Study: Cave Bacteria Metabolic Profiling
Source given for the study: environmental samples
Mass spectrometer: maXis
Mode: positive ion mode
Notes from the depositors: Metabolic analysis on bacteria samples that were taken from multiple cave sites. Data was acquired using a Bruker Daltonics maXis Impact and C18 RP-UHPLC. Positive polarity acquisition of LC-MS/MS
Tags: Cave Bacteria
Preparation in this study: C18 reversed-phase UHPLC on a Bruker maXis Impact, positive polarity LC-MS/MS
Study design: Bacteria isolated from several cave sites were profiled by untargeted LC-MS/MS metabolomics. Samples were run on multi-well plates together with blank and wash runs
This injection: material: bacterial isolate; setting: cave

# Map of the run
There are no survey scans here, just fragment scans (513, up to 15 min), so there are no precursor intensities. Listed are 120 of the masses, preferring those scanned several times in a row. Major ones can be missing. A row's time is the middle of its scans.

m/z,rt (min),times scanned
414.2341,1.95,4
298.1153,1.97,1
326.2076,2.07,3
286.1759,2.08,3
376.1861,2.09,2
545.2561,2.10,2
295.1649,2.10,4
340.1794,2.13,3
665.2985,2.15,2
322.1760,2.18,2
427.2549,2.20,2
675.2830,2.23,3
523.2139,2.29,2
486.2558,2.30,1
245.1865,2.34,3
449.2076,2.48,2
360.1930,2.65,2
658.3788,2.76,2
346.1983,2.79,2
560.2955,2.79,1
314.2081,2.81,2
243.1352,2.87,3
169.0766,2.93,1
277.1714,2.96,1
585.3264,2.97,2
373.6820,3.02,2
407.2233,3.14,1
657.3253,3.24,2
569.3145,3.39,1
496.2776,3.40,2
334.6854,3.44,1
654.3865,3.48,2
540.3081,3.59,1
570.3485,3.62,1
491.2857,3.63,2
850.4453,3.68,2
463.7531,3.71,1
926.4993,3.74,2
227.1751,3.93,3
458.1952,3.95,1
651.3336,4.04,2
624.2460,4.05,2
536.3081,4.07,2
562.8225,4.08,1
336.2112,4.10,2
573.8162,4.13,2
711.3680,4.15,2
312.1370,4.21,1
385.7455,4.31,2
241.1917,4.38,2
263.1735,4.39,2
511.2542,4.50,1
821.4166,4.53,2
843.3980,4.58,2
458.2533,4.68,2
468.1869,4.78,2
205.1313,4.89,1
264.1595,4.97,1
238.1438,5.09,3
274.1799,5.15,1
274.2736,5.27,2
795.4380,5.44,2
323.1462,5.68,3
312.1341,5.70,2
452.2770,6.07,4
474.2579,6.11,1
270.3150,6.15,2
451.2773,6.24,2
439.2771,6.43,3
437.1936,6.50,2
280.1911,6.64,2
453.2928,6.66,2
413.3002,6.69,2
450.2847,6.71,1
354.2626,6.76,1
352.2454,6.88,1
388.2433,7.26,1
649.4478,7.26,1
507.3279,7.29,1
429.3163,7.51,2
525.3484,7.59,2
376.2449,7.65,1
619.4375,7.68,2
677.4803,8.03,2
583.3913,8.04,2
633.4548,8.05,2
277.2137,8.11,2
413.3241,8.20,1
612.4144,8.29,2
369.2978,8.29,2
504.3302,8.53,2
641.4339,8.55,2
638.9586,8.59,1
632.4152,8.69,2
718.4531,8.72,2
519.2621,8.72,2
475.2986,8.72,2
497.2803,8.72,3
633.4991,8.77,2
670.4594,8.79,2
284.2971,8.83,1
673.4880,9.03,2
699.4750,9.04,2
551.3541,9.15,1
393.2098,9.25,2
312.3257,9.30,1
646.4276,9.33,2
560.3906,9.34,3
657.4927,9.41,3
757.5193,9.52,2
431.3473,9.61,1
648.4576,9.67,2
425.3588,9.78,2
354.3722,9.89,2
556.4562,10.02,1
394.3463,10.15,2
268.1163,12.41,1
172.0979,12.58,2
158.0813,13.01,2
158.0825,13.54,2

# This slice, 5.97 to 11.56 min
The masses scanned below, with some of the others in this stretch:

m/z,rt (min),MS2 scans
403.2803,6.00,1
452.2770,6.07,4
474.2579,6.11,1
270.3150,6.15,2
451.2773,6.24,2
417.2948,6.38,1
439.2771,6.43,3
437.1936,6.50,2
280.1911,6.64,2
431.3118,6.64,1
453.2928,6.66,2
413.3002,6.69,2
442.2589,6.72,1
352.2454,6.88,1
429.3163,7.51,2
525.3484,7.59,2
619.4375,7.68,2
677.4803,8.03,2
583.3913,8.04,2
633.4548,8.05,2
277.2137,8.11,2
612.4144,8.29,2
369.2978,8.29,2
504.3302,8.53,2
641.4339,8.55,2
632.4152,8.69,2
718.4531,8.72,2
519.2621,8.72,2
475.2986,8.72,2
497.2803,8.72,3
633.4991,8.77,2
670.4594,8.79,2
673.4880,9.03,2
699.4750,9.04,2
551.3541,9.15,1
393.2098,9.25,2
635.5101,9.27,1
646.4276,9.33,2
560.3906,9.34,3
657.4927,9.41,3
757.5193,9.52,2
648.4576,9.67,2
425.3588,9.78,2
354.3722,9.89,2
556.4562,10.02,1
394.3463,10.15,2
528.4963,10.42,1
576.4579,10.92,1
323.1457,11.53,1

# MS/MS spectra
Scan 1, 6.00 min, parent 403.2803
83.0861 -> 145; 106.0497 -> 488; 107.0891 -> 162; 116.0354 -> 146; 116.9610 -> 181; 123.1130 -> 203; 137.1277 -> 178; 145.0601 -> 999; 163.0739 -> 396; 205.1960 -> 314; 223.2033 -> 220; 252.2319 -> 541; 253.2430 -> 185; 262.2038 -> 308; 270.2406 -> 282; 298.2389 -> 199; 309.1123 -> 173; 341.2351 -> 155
Small ions: 106.0497 C3H8NO3+, 83.0861 C6H11+. Formula candidates: C20H39N2O6+ 0.14. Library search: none.

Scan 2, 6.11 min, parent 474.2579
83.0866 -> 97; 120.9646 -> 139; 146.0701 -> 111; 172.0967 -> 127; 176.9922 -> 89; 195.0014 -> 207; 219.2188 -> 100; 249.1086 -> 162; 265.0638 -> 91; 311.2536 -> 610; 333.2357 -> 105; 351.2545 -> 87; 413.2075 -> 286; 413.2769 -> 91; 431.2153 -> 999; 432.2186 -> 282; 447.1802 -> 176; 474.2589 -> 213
Likely the lipid LPE 16:1 (C21H42NO7P, [M+Na]+).
Peak assignments:
83.0866 C6H11+
172.0967 C8H14NO3+
176.9922 C3H7NaO5P+
413.2075 C19H35NaO6P+ (loss of C2H7NO)
431.2153 C19H37NaO7P+ (loss of C2H5N)
474.2589 C21H42NNaO7P+ (precursor)

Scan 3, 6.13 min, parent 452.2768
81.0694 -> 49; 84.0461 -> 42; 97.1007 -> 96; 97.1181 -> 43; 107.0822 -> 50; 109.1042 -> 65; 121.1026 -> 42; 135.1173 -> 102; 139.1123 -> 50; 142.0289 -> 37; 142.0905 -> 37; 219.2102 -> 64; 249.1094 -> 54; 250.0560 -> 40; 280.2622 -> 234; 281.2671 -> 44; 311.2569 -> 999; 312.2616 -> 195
Elutes with scan 2, and together they fit one molecule, C21H42NO7P, as [M+Na]+ there and [M+H]+ here. lysophosphatidylethanolamine; LPE 16:1; C21H42NO7P; [M+H]+.
Peak assignments:
81.0694 C6H9+
84.0461 C4H6NO+
97.1007 C7H13+
121.1026 C9H13+
135.1173 C10H15+
139.1123 C9H15O+
219.2102 C16H27+
280.2622 C18H34NO+
311.2569 C19H35O3+

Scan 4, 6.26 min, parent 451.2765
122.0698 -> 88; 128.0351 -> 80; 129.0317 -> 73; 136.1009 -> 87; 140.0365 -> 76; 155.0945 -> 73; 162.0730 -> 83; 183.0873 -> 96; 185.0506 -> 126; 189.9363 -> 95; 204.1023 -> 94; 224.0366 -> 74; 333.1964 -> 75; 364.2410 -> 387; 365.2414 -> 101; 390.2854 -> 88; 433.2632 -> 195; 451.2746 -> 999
Best ion formula, uncertain: C22H40N2NaO6+. Another ion of the same compound would help confirm this.

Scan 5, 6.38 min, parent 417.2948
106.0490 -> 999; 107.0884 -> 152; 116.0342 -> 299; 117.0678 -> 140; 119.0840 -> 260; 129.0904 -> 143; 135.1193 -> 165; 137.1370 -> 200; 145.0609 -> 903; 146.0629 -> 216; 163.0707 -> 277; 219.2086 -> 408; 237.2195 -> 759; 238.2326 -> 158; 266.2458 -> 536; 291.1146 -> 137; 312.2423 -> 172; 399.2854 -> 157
Best ion formula, uncertain: C21H41N2O6+.
Candidates for C21H40N2O6 [M+H]+, with the chance of each:
11% CCCCCCCCCCCCCC(O)CC(=O)NCC(=O)NC(CO)C(=O)O (in silico)
3% CCCCCCCCCCCCCCC(O)C(=O)NCC(=O)NC(CO)C(=O)O (in silico)
86% something else
Peak assignments:
106.0490 C3H8NO3+
116.0342 C4H6NO3+
117.0678 C4H9N2O2+
119.0840 C9H11+
129.0904 C7H13O2+
145.0609 C5H9N2O3+
163.0707 C5H11N2O4+
237.2195 C16H29O+
266.2458 C17H32NO+
399.2854 C21H39N2O5+ (loss of H2O)

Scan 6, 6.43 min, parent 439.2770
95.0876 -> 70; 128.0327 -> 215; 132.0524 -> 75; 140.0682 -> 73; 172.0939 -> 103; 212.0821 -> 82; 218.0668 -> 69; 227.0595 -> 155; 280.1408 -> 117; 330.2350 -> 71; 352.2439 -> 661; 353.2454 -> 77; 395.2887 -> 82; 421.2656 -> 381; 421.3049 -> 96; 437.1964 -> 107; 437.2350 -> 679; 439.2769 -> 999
Best ion formula, uncertain: C21H40N2NaO6+. Another ion of the same compound would help confirm this.
Peak assignments:
140.0682 C5H11NNaO2+
172.0939 C6H15NNaO3+
218.0668 C8H12NO6+
352.2439 C18H35NNaO4+ (loss of C3H5NO2)
395.2887 C20H40N2NaO4+ (loss of CO2)
421.2656 C21H38N2NaO5+ (loss of H2O)
439.2769 C21H40N2NaO6+ (precursor)

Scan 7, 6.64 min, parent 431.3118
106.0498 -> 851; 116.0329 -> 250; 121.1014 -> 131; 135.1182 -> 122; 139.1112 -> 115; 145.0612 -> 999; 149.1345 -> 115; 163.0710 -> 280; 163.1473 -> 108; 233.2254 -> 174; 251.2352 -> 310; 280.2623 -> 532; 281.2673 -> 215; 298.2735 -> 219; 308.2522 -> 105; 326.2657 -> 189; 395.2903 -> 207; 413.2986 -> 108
[M+H]+ of C22H42N2O6; a weak lead is N-3-hydroxy-13-methyl-hexadecanoyl glycyl-serine, CC(C)CCCCCCCCCCCC(O)CC(=O)NCC(=O)NC(CO)C(=O)O or something close to it.
Peak assignments:
106.0498 C3H8NO3+
116.0329 C4H6NO3+
121.1014 C9H13+
135.1182 C10H15+
139.1112 C9H15O+
145.0612 C5H9N2O3+
149.1345 C11H17+
163.0710 C5H11N2O4+
163.1473 C12H19+
233.2254 C17H29+
251.2352 C17H31O+
280.2623 C18H34NO+
298.2735 C18H36NO2+
326.2657 C19H36NO3+
395.2903 C22H39N2O4+ (loss of 2 H2O)
413.2986 C22H41N2O5+ (loss of H2O)

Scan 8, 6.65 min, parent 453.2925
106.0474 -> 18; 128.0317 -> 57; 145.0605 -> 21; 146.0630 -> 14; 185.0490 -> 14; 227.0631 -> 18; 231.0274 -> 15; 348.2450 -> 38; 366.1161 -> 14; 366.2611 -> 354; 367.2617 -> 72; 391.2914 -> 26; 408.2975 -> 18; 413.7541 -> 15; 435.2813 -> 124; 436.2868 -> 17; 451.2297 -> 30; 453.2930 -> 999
Appears at about the same time as scan 7, and the two masses fit one molecule, C22H42N2O6, as [M+H]+ there and [M+Na]+ here. The ion is then C22H42N2NaO6+.
Peak assignments:
128.0317 C3H7NNaO3+
145.0605 C5H9N2O3+
391.2914 C21H40N2NaO3+ (loss of CH2O3)
435.2813 C22H40N2NaO5+ (loss of H2O)
453.2930 C22H42N2NaO6+ (precursor)

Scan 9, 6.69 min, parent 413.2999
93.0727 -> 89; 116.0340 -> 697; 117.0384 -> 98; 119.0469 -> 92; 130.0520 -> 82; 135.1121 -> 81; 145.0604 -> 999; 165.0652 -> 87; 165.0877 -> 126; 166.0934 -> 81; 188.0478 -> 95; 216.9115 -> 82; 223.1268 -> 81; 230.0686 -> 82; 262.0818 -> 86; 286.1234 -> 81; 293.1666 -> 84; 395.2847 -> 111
Appears at about the same time as scan 7, and the two masses fit one molecule, C22H42N2O6, as [M+H]+ there and [M+H-H2O]+ here. From this scan alone: Small ions: 116.0340 C4H6NO3+. Formula candidates: C22H41N2O5+ 0.15. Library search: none.

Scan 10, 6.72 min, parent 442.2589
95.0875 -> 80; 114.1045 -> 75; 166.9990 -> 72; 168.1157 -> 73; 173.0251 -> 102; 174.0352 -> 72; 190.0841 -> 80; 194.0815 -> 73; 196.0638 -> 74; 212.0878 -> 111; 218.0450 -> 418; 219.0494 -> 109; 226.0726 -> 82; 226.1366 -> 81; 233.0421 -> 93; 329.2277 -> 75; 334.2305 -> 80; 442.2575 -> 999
Small ions: 95.0875 C7H11+. Formula candidates: C23H40NO5S+ 0.19. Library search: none.

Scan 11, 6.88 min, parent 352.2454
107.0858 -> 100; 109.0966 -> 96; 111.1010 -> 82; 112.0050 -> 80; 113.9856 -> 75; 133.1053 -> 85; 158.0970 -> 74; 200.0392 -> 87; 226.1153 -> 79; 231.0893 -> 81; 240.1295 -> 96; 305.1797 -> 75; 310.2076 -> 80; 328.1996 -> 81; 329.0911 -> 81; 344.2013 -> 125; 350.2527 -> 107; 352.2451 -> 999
The ion is C18H35NNaO4+. Another ion of the same compound would help confirm this.

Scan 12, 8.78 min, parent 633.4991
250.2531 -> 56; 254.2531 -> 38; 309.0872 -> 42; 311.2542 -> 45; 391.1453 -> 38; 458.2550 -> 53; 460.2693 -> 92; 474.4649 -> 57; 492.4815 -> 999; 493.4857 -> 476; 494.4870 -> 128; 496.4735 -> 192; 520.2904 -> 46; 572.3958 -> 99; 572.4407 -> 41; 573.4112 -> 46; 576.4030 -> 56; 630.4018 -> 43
Tentatively the lipid PE-Cer 32:1;O2 (C34H69N2O6P, [M+H]+).
Peak assignments:
250.2531 C17H32N+
474.4649 C32H60NO+
492.4815 C32H62NO2+
496.4735 C31H62NO3+
572.4407 C32H63NO5P+ (loss of C2H7NO)

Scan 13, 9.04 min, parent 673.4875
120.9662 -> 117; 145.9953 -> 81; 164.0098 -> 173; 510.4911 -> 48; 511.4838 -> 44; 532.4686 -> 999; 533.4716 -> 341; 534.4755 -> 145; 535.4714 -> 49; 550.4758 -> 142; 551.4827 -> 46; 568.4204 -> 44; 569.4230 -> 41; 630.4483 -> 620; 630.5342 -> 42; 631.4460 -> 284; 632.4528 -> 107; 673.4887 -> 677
Likely the lipid PE-Cer 32:0;O3 (C34H71N2O7P, [M+Na]+).
Peak assignments:
510.4911 C32H64NO3+
511.4838 C31H63N2O3+
532.4686 C32H63NNaO3+
630.4483 C32H66NNaO7P+ (loss of C2H5N)
631.4460 C31H65N2NaO7P+ (loss of C3H6)
673.4887 C34H71N2NaO7P+ (precursor)

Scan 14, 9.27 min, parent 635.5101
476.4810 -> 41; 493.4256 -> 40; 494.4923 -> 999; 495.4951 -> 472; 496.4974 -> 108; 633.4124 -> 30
C34H72N2O6P+; most likely C34H71N2O6P as [M+H]+. No structure assigned.
Peak assignments:
476.4810 C32H62NO+
494.4923 C32H64NO2+

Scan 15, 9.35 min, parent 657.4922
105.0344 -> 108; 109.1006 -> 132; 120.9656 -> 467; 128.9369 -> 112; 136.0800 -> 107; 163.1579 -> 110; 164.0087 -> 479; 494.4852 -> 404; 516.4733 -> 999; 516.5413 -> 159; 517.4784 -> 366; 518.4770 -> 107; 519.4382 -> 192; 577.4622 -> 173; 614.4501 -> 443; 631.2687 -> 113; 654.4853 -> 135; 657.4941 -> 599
Likely the lipid PE-Cer 32:0;O2 (C34H71N2O6P, [M+Na]+). Another ion of the same compound would help confirm this.
Peak assignments:
105.0344 C7H5O+
164.0087 C2H8NNaO4P+
516.4733 C32H63NNaO2+
614.4501 C32H66NNaO6P+ (loss of C2H5N)
657.4941 C34H71N2NaO6P+ (precursor)

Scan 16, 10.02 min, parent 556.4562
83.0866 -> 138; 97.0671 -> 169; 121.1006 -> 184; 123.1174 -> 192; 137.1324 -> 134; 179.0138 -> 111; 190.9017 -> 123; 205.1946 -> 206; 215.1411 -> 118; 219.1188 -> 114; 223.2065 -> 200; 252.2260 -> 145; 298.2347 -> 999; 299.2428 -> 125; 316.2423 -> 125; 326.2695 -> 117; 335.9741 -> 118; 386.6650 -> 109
Small ions: 83.0866 C6H11+. No confident formula. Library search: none.

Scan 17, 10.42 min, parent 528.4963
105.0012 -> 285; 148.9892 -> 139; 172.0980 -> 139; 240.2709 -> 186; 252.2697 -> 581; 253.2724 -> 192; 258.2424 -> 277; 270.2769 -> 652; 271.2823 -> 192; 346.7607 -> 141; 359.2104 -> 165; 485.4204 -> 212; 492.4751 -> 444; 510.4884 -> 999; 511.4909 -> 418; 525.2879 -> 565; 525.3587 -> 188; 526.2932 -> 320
Tentatively the lipid Cer 32:0;O3 (C32H65NO4, [M+H]+). Much of the strong signal is not assigned to this ion.

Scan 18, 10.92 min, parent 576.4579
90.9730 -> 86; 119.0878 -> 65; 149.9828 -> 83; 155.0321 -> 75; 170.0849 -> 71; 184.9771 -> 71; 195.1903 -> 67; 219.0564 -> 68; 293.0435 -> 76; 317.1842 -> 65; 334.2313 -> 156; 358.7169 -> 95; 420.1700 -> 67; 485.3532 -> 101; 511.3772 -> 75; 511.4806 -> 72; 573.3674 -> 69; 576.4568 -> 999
Best ion formula, uncertain: C33H63NNaO5+. Another ion of the same compound would help confirm this.

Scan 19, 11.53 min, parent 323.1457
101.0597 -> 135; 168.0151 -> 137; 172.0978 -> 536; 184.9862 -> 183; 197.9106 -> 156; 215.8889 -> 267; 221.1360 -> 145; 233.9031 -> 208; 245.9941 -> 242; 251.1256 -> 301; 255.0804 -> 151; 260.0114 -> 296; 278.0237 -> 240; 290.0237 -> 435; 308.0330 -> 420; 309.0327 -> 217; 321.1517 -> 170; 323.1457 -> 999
No confident formula. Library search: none.

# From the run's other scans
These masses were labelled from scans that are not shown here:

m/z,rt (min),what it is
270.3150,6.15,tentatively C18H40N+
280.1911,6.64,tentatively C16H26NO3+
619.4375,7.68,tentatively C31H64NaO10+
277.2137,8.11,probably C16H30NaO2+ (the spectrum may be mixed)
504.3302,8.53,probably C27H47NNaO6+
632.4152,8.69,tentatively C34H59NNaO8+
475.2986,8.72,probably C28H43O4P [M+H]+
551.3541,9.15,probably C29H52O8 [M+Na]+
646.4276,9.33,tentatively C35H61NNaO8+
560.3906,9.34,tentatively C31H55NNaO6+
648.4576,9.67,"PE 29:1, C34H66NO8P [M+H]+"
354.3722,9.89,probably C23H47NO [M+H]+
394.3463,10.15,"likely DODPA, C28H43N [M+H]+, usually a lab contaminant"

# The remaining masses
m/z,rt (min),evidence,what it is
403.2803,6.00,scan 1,no label
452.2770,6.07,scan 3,"LPE 16:1, C21H42NO7P [M+H]+"
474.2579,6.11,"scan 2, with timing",probably [M+Na]+ of the molecule that gives 452.2770 (LPE 16:1)
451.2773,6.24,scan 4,tentatively C22H40N2NaO6+
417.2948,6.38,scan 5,tentatively C21H41N2O6+
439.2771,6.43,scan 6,tentatively C21H40N2NaO6+
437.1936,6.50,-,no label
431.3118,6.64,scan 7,"tentatively N-3-hydroxy-13-methyl-hexadecanoyl glycyl-serine or an isomer, C22H42N2O6 [M+H]+"
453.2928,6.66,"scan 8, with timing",probably [M+Na]+ of the molecule that gives 431.3118 (C22H42N2O6)
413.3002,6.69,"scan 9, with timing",probably [M+H-H2O]+ of the molecule that gives 431.3118 (C22H42N2O6)
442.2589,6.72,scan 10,no label
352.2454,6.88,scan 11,probably C18H35NNaO4+
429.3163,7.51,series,"likely an ethoxylated polymer, in a series 44.026 Da apart in neutral mass"
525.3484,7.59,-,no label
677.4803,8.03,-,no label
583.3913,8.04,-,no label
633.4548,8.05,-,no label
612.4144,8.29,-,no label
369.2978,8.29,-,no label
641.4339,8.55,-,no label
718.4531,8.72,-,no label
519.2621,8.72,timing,probably [M+2Na-H]+ of the molecule that gives 475.2986 (C28H43O4P)
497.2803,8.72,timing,probably [M+Na]+ of the molecule that gives 475.2986 (C28H43O4P)
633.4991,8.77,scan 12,"tentatively PE-Cer 32:1;O2, C34H69N2O6P [M+H]+"
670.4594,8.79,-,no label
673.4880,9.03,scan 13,"likely PE-Cer 32:0;O3, C34H71N2O7P [M+Na]+"
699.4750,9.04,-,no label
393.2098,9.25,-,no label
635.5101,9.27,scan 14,probably C34H71N2O6P [M+H]+
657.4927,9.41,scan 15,"likely PE-Cer 32:0;O2, C34H71N2O6P [M+Na]+"
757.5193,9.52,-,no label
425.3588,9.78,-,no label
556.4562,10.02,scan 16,no label
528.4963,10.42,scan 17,"tentatively Cer 32:0;O3, C32H65NO4 [M+H]+ (the spectrum may be mixed)"
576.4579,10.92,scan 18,tentatively C33H63NNaO5+
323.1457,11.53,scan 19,no label

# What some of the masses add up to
- At 6.07 min, 2 masses probably come from one molecule, LPE 16:1 (C21H42NO7P): 452.2770 [M+H]+ and 474.2579 [M+Na]+.
- At 6.64 min, 3 masses probably come from one molecule, tentatively N-3-hydroxy-13-methyl-hexadecanoyl glycyl-serine or an isomer (C22H42N2O6): 431.3118 [M+H]+, 453.2928 [M+Na]+ and 413.3002 [M+H-H2O]+.
- At 8.72 min, 3 masses probably come from one molecule, C28H43O4P: 475.2986 [M+H]+, 497.2803 [M+Na]+ and 519.2621 [M+2Na-H]+.